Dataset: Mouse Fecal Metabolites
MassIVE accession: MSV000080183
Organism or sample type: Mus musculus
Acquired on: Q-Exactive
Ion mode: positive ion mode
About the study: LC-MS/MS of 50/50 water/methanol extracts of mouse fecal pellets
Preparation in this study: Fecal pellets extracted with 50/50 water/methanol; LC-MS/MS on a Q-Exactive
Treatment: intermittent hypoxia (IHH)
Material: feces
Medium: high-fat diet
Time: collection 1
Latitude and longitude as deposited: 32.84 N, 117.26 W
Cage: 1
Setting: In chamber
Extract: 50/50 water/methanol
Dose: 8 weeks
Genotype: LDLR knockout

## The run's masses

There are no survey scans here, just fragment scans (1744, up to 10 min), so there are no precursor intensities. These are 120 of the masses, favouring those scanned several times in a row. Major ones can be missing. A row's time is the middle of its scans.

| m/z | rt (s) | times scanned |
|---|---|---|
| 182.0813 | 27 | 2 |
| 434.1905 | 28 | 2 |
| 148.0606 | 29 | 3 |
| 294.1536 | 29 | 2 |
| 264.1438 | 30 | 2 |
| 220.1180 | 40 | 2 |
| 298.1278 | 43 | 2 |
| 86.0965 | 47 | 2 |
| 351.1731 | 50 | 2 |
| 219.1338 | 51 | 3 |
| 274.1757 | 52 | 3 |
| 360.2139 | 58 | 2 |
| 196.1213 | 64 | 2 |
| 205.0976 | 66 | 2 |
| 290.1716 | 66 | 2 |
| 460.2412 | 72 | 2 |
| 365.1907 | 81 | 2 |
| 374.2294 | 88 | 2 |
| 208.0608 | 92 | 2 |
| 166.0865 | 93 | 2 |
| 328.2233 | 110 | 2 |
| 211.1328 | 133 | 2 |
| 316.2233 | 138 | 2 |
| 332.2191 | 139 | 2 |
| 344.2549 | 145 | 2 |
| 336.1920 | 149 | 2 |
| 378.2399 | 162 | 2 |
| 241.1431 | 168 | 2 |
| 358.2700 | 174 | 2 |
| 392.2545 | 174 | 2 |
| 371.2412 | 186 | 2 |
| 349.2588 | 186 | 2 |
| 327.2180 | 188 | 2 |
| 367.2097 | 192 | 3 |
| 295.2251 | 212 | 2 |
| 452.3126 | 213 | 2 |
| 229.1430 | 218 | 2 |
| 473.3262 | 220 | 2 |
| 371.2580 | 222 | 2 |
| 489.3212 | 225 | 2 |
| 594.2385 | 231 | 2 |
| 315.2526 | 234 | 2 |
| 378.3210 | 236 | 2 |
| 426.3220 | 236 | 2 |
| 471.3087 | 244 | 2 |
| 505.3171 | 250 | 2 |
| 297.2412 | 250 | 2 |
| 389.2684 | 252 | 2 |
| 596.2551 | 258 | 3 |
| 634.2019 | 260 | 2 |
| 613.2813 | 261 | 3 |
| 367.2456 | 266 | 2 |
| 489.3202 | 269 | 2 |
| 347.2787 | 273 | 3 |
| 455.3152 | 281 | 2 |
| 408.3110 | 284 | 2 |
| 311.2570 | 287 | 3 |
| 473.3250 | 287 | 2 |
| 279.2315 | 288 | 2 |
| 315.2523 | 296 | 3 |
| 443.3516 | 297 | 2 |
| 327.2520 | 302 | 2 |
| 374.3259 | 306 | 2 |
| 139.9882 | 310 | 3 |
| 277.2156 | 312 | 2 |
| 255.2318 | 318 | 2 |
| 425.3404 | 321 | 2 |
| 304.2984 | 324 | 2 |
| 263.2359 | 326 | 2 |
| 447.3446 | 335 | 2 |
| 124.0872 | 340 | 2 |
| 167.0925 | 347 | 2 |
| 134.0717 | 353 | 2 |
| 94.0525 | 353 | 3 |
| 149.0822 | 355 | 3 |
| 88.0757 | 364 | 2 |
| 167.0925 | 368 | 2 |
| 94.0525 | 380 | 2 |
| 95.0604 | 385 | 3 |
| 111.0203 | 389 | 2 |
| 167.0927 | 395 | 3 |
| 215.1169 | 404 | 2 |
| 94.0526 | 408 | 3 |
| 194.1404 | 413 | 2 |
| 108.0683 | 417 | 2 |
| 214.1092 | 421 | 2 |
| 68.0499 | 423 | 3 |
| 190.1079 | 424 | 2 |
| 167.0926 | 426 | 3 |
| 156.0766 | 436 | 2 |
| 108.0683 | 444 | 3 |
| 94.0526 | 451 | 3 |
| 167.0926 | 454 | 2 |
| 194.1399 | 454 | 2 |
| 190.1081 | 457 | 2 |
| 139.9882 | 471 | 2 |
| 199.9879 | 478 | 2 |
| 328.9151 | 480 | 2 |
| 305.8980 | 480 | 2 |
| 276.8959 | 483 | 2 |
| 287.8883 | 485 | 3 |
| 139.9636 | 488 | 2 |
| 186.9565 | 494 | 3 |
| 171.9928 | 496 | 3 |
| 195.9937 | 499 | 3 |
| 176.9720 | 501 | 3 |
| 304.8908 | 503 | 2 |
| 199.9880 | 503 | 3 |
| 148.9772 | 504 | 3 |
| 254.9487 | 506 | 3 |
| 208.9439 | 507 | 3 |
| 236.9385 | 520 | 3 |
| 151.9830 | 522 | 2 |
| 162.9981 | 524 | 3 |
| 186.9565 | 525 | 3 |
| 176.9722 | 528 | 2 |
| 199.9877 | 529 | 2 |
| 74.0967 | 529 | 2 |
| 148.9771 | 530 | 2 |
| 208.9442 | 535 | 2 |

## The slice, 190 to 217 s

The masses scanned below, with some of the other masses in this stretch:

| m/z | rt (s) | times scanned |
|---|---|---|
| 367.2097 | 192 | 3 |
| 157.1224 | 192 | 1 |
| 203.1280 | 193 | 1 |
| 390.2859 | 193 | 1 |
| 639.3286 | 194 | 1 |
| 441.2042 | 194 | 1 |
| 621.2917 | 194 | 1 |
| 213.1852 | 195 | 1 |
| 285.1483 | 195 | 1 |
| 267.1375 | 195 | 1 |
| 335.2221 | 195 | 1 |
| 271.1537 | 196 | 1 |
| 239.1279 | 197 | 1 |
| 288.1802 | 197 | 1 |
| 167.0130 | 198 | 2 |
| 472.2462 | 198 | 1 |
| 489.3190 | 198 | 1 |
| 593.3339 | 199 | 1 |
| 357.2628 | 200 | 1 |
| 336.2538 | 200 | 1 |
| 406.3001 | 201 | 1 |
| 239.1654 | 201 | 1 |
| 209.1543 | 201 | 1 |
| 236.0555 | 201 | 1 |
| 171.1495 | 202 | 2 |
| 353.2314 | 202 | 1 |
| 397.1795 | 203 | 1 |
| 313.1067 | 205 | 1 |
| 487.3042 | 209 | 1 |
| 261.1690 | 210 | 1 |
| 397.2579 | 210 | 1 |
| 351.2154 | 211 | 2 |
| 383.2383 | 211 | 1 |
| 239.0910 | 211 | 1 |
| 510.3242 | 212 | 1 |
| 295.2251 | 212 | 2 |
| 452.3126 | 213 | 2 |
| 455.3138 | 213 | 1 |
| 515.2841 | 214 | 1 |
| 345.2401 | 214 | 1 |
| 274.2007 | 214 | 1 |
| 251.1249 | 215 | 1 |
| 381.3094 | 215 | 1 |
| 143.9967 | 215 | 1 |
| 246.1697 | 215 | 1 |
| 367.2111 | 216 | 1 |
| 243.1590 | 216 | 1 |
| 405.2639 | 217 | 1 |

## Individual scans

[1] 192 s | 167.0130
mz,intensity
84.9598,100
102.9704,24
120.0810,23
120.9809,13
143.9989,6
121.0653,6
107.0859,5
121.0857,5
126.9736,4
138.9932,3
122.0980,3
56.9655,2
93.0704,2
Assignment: Reads as calcium adduct ion (CaC5H7N2O2+). A better scan would help confirm this.

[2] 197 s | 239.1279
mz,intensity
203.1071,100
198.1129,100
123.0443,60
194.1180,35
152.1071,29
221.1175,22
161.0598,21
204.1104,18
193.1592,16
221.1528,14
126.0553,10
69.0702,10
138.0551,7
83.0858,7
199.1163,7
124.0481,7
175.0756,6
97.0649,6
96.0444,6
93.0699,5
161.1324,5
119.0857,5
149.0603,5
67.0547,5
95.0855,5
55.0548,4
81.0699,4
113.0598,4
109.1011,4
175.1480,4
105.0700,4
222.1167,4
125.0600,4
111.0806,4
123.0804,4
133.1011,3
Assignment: Ion formula probably C13H19O4+. May be an in-source fragment. Much of the strong signal is not assigned to this ion.

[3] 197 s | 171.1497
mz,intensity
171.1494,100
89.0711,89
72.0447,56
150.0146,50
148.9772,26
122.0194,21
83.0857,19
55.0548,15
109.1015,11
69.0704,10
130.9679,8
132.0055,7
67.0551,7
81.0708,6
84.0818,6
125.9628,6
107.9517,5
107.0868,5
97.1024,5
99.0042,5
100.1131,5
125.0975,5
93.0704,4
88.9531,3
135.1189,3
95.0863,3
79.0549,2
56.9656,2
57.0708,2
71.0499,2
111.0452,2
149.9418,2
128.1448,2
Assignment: [M+H]+ of C9H18N2O; best candidate, uncertain: 3-Cyclohexyl-1,1-dimethylurea, CN(C)C(=O)NC1CCCCC1.
Structure candidates for C9H18N2O [M+H]+, most likely first: 3-Cyclohexyl-1,1-dimethylurea, CN(C)C(=O)NC1CCCCC1 (0.61) | other (0.39)
Peak formulas, by exact mass: m/z 171.1494 C9H19N2O+ (precursor) | m/z 125.0975 C8H13O+ (loss of CH6N2) | m/z 109.1015 C8H13+ (loss of CH6N2O) | m/z 107.0868 C8H11+ | m/z 100.1131 C6H14N+ (loss of C3H5NO) | m/z 97.1024 C7H13+ (loss of C2H6N2O) | m/z 93.0704 C7H9+ | m/z 89.0711 C3H9N2O+ (loss of C6H10) | m/z 84.0818 C5H10N+ (loss of C4H9NO) | m/z 83.0857 C6H11+ (loss of C3H8N2O) | m/z 81.0708 C6H9+ (loss of C3H10N2O) | m/z 72.0447 C3H6NO+ (loss of C6H13N) | m/z 69.0704 C5H9+ | m/z 67.0551 C5H7+ | m/z 55.0548 C4H7+

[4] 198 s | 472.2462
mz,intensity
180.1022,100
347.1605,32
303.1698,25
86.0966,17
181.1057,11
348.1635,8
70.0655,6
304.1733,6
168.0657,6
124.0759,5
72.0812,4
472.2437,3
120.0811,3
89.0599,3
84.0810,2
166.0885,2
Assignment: Ion formula probably C25H34N3O6+. The call may need more than this one scan.
Structure candidates for C25H33N3O6 [M+H]+, most likely first: O=C(C=Cc1ccc(O)c(O)c1)NCCCCNCCCNC(=O)CCc1ccc(O)c(O)c1 (0.12) | NCCCCN(CCCNC(=O)CCc1ccc(O)c(O)c1)C(=O)C=Cc1ccc(O)c(O)c1 (in silico) (0.03) | other (0.85)
Peak formulas, by exact mass: m/z 472.2437 C25H34N3O6+ (precursor) | m/z 347.1605 C18H23N2O5+ | m/z 303.1698 C17H23N2O3+ | m/z 180.1022 C10H14NO2+ | m/z 168.0657 C8H10NO3+ | m/z 124.0759 C7H10NO+ | m/z 86.0966 C5H12N+ | m/z 72.0812 C4H10N+ | m/z 70.0655 C4H8N+

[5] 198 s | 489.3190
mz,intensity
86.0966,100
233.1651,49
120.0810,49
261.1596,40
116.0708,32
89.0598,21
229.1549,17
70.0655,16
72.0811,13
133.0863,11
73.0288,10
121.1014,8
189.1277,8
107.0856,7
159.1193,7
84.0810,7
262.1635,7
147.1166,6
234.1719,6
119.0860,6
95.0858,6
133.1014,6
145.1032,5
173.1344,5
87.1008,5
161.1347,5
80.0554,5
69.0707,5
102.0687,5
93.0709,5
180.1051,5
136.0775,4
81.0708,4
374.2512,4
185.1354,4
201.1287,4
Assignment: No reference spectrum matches. Formula: undetermined. Small ions: 133.1014 C10H13+, 121.1014 C9H13+, 120.0810 C8H10N+, 119.0860 C9H11+, 116.0708 C5H10NO2+, 107.0856 C8H11+, 95.0858 C7H11+, 89.0598 C4H9O2+, 86.0966 C5H12N+, 84.0810 C5H10N+, 73.0288 C3H5O2+, 72.0811 C4H10N+, 70.0655 C4H8N+.

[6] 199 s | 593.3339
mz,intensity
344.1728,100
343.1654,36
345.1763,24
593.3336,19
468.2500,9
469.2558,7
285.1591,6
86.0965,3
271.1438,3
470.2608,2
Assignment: Likely formula C33H44N4O6 ([M+H]+, ion C33H45N4O6+). Likely class: Tetrapyrroles and derivatives.
Structure candidates for C33H44N4O6 [M+H]+, most likely first: CCC1=C(C)C(Cc2[nH]c(C=C3N=C(CC4NC(=O)C(C)C4CC)C(C)=C3CCC(=O)O)c(CCC(=O)O)c2C)NC1=O (in silico) (0.16) | other (0.84)
Peak formulas, by exact mass: m/z 593.3336 C33H45N4O6+ (precursor) | m/z 469.2558 C28H37O6+ | m/z 343.1654 C19H23N2O4+ | m/z 285.1591 C17H21N2O2+

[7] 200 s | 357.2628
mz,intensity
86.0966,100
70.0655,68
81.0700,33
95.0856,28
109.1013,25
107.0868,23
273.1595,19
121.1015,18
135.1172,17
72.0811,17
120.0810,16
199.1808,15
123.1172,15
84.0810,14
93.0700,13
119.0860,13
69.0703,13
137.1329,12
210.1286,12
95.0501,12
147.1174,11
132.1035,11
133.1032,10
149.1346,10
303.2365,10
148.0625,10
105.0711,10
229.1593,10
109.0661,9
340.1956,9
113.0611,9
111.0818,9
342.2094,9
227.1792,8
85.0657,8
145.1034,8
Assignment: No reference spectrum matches. Formula: undetermined. Small ions: 147.1174 C11H15+, 137.1329 C10H17+, 135.1172 C10H15+, 123.1172 C9H15+, 121.1015 C9H13+, 120.0810 C8H10N+, 119.0860 C9H11+, 113.0611 C6H9O2+, 111.0818 C7H11O+, 109.1013 C8H13+, 109.0661 C7H9O+, 107.0868 C8H11+, 105.0711 C8H9+, 95.0856 C7H11+, 95.0501 C6H7O+, 93.0700 C7H9+, 86.0966 C5H12N+, 84.0810 C5H10N+, 81.0700 C6H9+, 72.0811 C4H10N+, 70.0655 C4H8N+, 69.0703 C5H9+.

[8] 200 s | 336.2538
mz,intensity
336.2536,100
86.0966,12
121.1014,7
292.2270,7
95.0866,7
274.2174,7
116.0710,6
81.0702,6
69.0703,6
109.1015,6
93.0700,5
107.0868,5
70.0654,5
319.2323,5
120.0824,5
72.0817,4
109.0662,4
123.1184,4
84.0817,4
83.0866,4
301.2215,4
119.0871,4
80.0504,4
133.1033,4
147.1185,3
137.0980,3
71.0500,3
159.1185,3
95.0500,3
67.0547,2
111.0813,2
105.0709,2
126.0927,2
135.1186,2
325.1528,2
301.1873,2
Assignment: Likely formula C20H33NO3 ([M+H]+, ion C20H34NO3+).
Peak formulas, by exact mass: m/z 336.2536 C20H34NO3+ (precursor) | m/z 292.2270 C18H30NO2+ (loss of C2H4O) | m/z 274.2174 C18H28NO+ (loss of C2H6O2) | m/z 126.0927 C7H12NO+ | m/z 121.1014 C9H13+ | m/z 119.0871 C9H11+ | m/z 116.0710 C5H10NO2+ | m/z 111.0813 C7H11O+ | m/z 109.1015 C8H13+ | m/z 109.0662 C7H9O+ | m/z 107.0868 C8H11+ | m/z 105.0709 C8H9+ | m/z 95.0866 C7H11+ | m/z 95.0500 C6H7O+ | m/z 93.0700 C7H9+ | m/z 86.0966 C5H12N+ | m/z 84.0817 C5H10N+ | m/z 83.0866 C6H11+ | m/z 81.0702 C6H9+ | m/z 80.0504 C5H6N+ | m/z 72.0817 C4H10N+ | m/z 71.0500 C4H7O+ | m/z 70.0654 C4H8N+ | m/z 69.0703 C5H9+ | m/z 67.0547 C5H7+

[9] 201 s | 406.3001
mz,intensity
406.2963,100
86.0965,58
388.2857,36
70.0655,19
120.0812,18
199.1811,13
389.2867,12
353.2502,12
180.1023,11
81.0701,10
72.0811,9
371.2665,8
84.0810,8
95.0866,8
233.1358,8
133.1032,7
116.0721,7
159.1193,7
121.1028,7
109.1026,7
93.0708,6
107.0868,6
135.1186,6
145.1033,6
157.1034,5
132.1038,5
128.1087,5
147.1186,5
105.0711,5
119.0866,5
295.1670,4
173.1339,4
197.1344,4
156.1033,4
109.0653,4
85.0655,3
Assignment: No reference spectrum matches. Tentative formulas, best first: C21H44NO4S+ 0.18. Small ions: 156.1033 C8H14NO2+, 120.0812 C8H10N+, 119.0866 C9H11+, 116.0721 C5H10NO2+, 109.1026 C8H13+, 107.0868 C8H11+, 105.0711 C8H9+, 95.0866 C7H11+, 93.0708 C7H9+, 86.0965 C5H12N+, 84.0810 C5H10N+, 81.0701 C6H9+, 72.0811 C4H10N+, 70.0655 C4H8N+.

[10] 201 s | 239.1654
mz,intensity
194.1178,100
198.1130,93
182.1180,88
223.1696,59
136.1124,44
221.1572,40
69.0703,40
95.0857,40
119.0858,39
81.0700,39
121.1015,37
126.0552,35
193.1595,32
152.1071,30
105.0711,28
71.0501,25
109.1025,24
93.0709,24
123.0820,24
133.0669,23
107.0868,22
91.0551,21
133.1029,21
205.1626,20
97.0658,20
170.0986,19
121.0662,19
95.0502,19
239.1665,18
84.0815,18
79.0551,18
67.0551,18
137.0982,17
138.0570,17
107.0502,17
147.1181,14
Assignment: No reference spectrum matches. Formula: undetermined. Losses from the precursor: CH2O2 to 193.1595. Small ions: 121.1015 C9H13+, 119.0858 C9H11+, 109.1025 C8H13+, 107.0868 C8H11+, 107.0502 C7H7O+, 105.0711 C8H9+, 95.0857 C7H11+, 95.0502 C6H7O+, 93.0709 C7H9+, 91.0551 C7H7+, 81.0700 C6H9+, 79.0551 C6H7+, 69.0703 C5H9+, 67.0551 C5H7+.

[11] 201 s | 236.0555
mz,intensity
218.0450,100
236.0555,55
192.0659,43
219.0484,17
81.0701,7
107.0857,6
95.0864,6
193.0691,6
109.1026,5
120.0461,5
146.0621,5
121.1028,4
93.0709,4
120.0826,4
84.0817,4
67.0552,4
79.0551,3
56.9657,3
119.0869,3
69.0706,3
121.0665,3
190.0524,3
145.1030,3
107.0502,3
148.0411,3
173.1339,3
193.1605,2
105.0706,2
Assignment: Likely formula C11H9NO5 ([M+H]+, ion C11H10NO5+).
Peak formulas, by exact mass: m/z 236.0555 C11H10NO5+ (precursor) | m/z 218.0450 C11H8NO4+ (loss of H2O) | m/z 192.0659 C10H10NO3+ (loss of CO2)

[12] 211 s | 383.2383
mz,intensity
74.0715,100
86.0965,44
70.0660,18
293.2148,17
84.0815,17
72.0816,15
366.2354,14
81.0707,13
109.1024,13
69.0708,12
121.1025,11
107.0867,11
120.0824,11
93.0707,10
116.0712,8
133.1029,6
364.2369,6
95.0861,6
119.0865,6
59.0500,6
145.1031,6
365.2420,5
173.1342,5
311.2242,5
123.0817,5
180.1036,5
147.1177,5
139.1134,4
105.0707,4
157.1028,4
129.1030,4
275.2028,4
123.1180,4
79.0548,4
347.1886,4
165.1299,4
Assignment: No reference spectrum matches. Formula: undetermined. Small ions: 121.1025 C9H13+, 119.0865 C9H11+, 116.0712 C5H10NO2+, 109.1024 C8H13+, 107.0867 C8H11+, 95.0861 C7H11+, 93.0707 C7H9+, 86.0965 C5H12N+, 84.0815 C5H10N+, 81.0707 C6H9+, 74.0715 C2H8N3+, 72.0816 C4H10N+, 70.0660 C4H8N+, 69.0708 C5H9+, 59.0500 C3H7O+.

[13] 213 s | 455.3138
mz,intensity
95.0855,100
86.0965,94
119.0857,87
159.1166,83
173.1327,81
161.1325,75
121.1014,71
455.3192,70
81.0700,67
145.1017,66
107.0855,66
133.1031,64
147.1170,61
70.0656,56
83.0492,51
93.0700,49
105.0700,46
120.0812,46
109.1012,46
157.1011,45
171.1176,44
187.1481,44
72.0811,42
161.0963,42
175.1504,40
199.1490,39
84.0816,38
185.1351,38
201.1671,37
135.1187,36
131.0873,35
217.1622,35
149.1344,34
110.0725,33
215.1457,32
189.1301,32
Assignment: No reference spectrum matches. Formula: undetermined. Small ions: 173.1327 C13H17+, 171.1176 C13H15+, 161.1325 C12H17+, 147.1170 C11H15+, 145.1017 C11H13+, 121.1014 C9H13+, 120.0812 C8H10N+, 119.0857 C9H11+, 109.1012 C8H13+, 107.0855 C8H11+, 105.0700 C8H9+, 95.0855 C7H11+, 93.0700 C7H9+, 86.0965 C5H12N+, 84.0816 C5H10N+, 81.0700 C6H9+, 72.0811 C4H10N+, 70.0656 C4H8N+.

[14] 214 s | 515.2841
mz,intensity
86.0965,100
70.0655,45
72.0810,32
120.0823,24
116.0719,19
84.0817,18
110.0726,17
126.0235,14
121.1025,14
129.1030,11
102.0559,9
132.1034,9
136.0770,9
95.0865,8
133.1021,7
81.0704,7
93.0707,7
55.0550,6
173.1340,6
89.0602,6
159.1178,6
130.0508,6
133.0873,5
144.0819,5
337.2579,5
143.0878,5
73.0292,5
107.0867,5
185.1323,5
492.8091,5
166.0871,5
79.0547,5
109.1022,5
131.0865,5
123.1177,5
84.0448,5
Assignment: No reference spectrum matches. Formula: undetermined. Small ions: 159.1178 C12H15+, 144.0819 C10H10N+, 133.1021 C10H13+, 132.1034 C6H14NO2+, 121.1025 C9H13+, 116.0719 C5H10NO2+, 102.0559 C4H8NO2+, 95.0865 C7H11+, 93.0707 C7H9+, 89.0602 C4H9O2+, 86.0965 C5H12N+, 84.0817 C5H10N+, 81.0704 C6H9+, 73.0292 C3H5O2+, 72.0810 C4H10N+, 70.0655 C4H8N+, 55.0550 C4H7+.

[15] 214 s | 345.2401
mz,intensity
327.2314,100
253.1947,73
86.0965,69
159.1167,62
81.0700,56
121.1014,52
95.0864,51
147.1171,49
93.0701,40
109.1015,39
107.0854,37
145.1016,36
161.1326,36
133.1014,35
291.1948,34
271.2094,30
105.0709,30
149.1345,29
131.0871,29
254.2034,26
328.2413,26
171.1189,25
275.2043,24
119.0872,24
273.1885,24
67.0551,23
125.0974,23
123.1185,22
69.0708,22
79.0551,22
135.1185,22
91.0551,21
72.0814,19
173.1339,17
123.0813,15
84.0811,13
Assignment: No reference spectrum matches. Formula: undetermined. Losses from the precursor: H2O to 327.2314. Small ions: 161.1326 C12H17+, 147.1171 C11H15+, 145.1016 C11H13+, 133.1014 C10H13+, 125.0974 C8H13O+, 121.1014 C9H13+, 109.1015 C8H13+, 105.0709 C8H9+, 95.0864 C7H11+, 93.0701 C7H9+, 91.0551 C7H7+, 86.0965 C5H12N+, 84.0811 C5H10N+, 81.0700 C6H9+, 79.0551 C6H7+, 72.0814 C4H10N+, 69.0708 C5H9+, 67.0551 C5H7+.

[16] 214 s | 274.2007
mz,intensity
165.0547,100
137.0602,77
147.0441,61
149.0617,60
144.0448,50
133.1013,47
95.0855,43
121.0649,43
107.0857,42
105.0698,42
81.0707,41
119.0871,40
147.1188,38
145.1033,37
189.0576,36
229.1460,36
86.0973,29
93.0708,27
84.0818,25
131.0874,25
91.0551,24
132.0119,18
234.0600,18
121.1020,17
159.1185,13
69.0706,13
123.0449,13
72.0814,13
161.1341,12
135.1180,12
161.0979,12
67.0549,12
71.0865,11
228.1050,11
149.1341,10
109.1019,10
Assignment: Ion formula probably C14H28NO4+. A better scan would help confirm this.
Peak formulas, by exact mass: m/z 161.1341 C12H17+ | m/z 149.1341 C11H17+ | m/z 137.0602 C8H9O2+ | m/z 135.1180 C10H15+ | m/z 133.1013 C10H13+ | m/z 123.0449 C7H7O2+ | m/z 121.1020 C9H13+ | m/z 121.0649 C8H9O+ | m/z 119.0871 C9H11+ | m/z 109.1019 C8H13+ | m/z 107.0857 C8H11+ | m/z 105.0698 C8H9+ | m/z 95.0855 C7H11+ | m/z 93.0708 C7H9+ | m/z 91.0551 C7H7+ | m/z 81.0707 C6H9+ | m/z 71.0865 C5H11+ | m/z 69.0706 C5H9+ | m/z 67.0549 C5H7+

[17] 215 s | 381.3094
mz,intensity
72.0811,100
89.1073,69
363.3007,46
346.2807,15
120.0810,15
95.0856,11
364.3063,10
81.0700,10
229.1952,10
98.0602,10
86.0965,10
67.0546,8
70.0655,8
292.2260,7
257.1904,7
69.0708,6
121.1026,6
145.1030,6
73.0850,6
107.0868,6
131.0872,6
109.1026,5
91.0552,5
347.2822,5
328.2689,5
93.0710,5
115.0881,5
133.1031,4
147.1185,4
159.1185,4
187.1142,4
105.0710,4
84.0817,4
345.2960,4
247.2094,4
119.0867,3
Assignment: Likely formula C22H40N2O3 ([M+H]+, ion C22H41N2O3+).
Structure candidates for C22H40N2O3 [M+H]+, most likely first: CCCCCC(O)C=CC1CCC(=O)C1CCCCC(=O)NCCCCN (in silico) (0.11) | other (0.89)
Peak formulas, by exact mass: m/z 363.3007 C22H39N2O2+ (loss of H2O) | m/z 292.2260 C18H30NO2+ (loss of C4H11NO) | m/z 121.1026 C9H13+ | m/z 120.0810 C8H10N+ | m/z 115.0881 C5H11N2O+ | m/z 109.1026 C8H13+ | m/z 107.0868 C8H11+ | m/z 105.0710 C8H9+ | m/z 98.0602 C5H8NO+ | m/z 95.0856 C7H11+ | m/z 93.0710 C7H9+ | m/z 91.0552 C7H7+ | m/z 89.1073 C4H13N2+ | m/z 86.0965 C5H12N+ | m/z 81.0700 C6H9+ | m/z 72.0811 C4H10N+ | m/z 70.0655 C4H8N+ | m/z 69.0708 C5H9+ | m/z 67.0546 C5H7+

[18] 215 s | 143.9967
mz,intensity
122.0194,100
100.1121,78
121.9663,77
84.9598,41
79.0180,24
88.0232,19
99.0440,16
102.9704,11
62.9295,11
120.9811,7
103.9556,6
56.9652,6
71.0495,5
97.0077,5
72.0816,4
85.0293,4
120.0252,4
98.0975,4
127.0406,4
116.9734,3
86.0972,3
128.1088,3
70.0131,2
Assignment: Reads as inorganic or metal-containing ion. A better scan would help confirm this.

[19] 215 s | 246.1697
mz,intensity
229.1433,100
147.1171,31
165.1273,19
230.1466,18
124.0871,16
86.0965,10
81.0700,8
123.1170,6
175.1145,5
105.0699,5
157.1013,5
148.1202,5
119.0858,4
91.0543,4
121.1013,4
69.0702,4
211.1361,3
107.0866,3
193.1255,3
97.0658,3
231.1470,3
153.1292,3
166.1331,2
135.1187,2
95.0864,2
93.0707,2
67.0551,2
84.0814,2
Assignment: A weak lead: FA 12:2;O2, C12H20O4, [M+NH4]+.
Peak formulas, by exact mass: m/z 229.1433 C12H21O4+ (loss of NH3) | m/z 165.1273 C11H17O+ | m/z 157.1013 C12H13+ | m/z 147.1171 C11H15+ | m/z 123.1170 C9H15+ | m/z 119.0858 C9H11+ | m/z 105.0699 C8H9+ | m/z 91.0543 C7H7+ | m/z 81.0700 C6H9+

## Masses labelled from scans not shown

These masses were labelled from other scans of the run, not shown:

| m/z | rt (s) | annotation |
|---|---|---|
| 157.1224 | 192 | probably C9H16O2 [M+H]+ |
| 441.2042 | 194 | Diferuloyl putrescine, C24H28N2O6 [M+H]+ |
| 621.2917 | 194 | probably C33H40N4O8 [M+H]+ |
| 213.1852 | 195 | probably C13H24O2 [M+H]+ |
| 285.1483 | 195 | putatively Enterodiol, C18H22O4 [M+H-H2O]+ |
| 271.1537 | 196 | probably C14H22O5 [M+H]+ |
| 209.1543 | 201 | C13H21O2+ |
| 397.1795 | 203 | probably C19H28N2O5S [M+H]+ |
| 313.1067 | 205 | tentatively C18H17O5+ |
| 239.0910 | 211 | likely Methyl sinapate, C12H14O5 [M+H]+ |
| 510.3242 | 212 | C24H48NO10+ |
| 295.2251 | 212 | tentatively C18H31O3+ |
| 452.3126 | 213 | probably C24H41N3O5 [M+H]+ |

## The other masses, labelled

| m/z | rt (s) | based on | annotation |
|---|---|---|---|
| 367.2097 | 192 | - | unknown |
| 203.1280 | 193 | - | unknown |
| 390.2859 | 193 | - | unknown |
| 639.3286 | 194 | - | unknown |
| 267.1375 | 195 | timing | probably [M+H-2H2O]+ of the molecule that gives 285.1483 (putatively Enterodiol) |
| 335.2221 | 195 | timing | probably [2M+Na]+ of the molecule that gives 157.1224 (C9H16O2) |
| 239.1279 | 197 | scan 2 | tentatively C13H19O4+ (the spectrum may be mixed) |
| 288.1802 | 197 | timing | probably [M+NH4]+ of the molecule that gives 271.1537 (C14H22O5) |
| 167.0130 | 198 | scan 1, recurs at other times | probably a calcium adduct ion (perhaps background, or a peak's tail) |
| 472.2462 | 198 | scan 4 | tentatively C25H34N3O6+ |
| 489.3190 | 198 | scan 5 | unknown |
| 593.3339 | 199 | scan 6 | probably C33H44N4O6 [M+H]+ |
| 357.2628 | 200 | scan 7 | unknown |
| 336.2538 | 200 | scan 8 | probably C20H33NO3 [M+H]+ |
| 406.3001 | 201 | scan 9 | unknown |
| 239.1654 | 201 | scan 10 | unknown |
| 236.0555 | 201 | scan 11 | probably C11H9NO5 [M+H]+ |
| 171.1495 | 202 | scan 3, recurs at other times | tentatively 3-Cyclohexyl-1,1-dimethylurea, C9H18N2O [M+H]+ (perhaps background, or a peak's tail) |
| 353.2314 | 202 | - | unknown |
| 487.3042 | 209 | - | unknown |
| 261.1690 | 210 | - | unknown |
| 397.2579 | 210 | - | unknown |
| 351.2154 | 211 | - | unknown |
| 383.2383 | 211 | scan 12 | unknown |
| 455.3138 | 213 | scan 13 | unknown |
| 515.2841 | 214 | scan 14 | unknown |
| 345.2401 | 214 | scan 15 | unknown |
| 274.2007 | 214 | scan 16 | tentatively C14H28NO4+ |
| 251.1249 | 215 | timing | probably [M+Na]+ of the molecule that gives 246.1697 (tentatively FA 12:2;O2) |
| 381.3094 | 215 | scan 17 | probably C22H40N2O3 [M+H]+ |
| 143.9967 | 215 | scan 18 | probably an inorganic or metal-containing ion |
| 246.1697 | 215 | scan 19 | tentatively FA 12:2;O2, C12H20O4 [M+NH4]+ |
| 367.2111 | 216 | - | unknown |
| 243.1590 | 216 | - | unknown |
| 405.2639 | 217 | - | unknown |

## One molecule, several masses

- At 192 s, 2 masses probably come from one molecule, C9H16O2: 157.1224 [M+H]+ and 335.2221 [2M+Na]+.
- At 195 s, 2 masses probably come from one molecule, putatively Enterodiol (C18H22O4): 285.1483 [M+H-H2O]+ and 267.1375 [M+H-2H2O]+.
- At 196 s, 2 masses probably come from one molecule, C14H22O5: 271.1537 [M+H]+ and 288.1802 [M+NH4]+.
- At 215 s, 2 masses probably come from one molecule, tentatively FA 12:2;O2 (C12H20O4): 246.1697 [M+NH4]+ and 251.1249 [M+Na]+.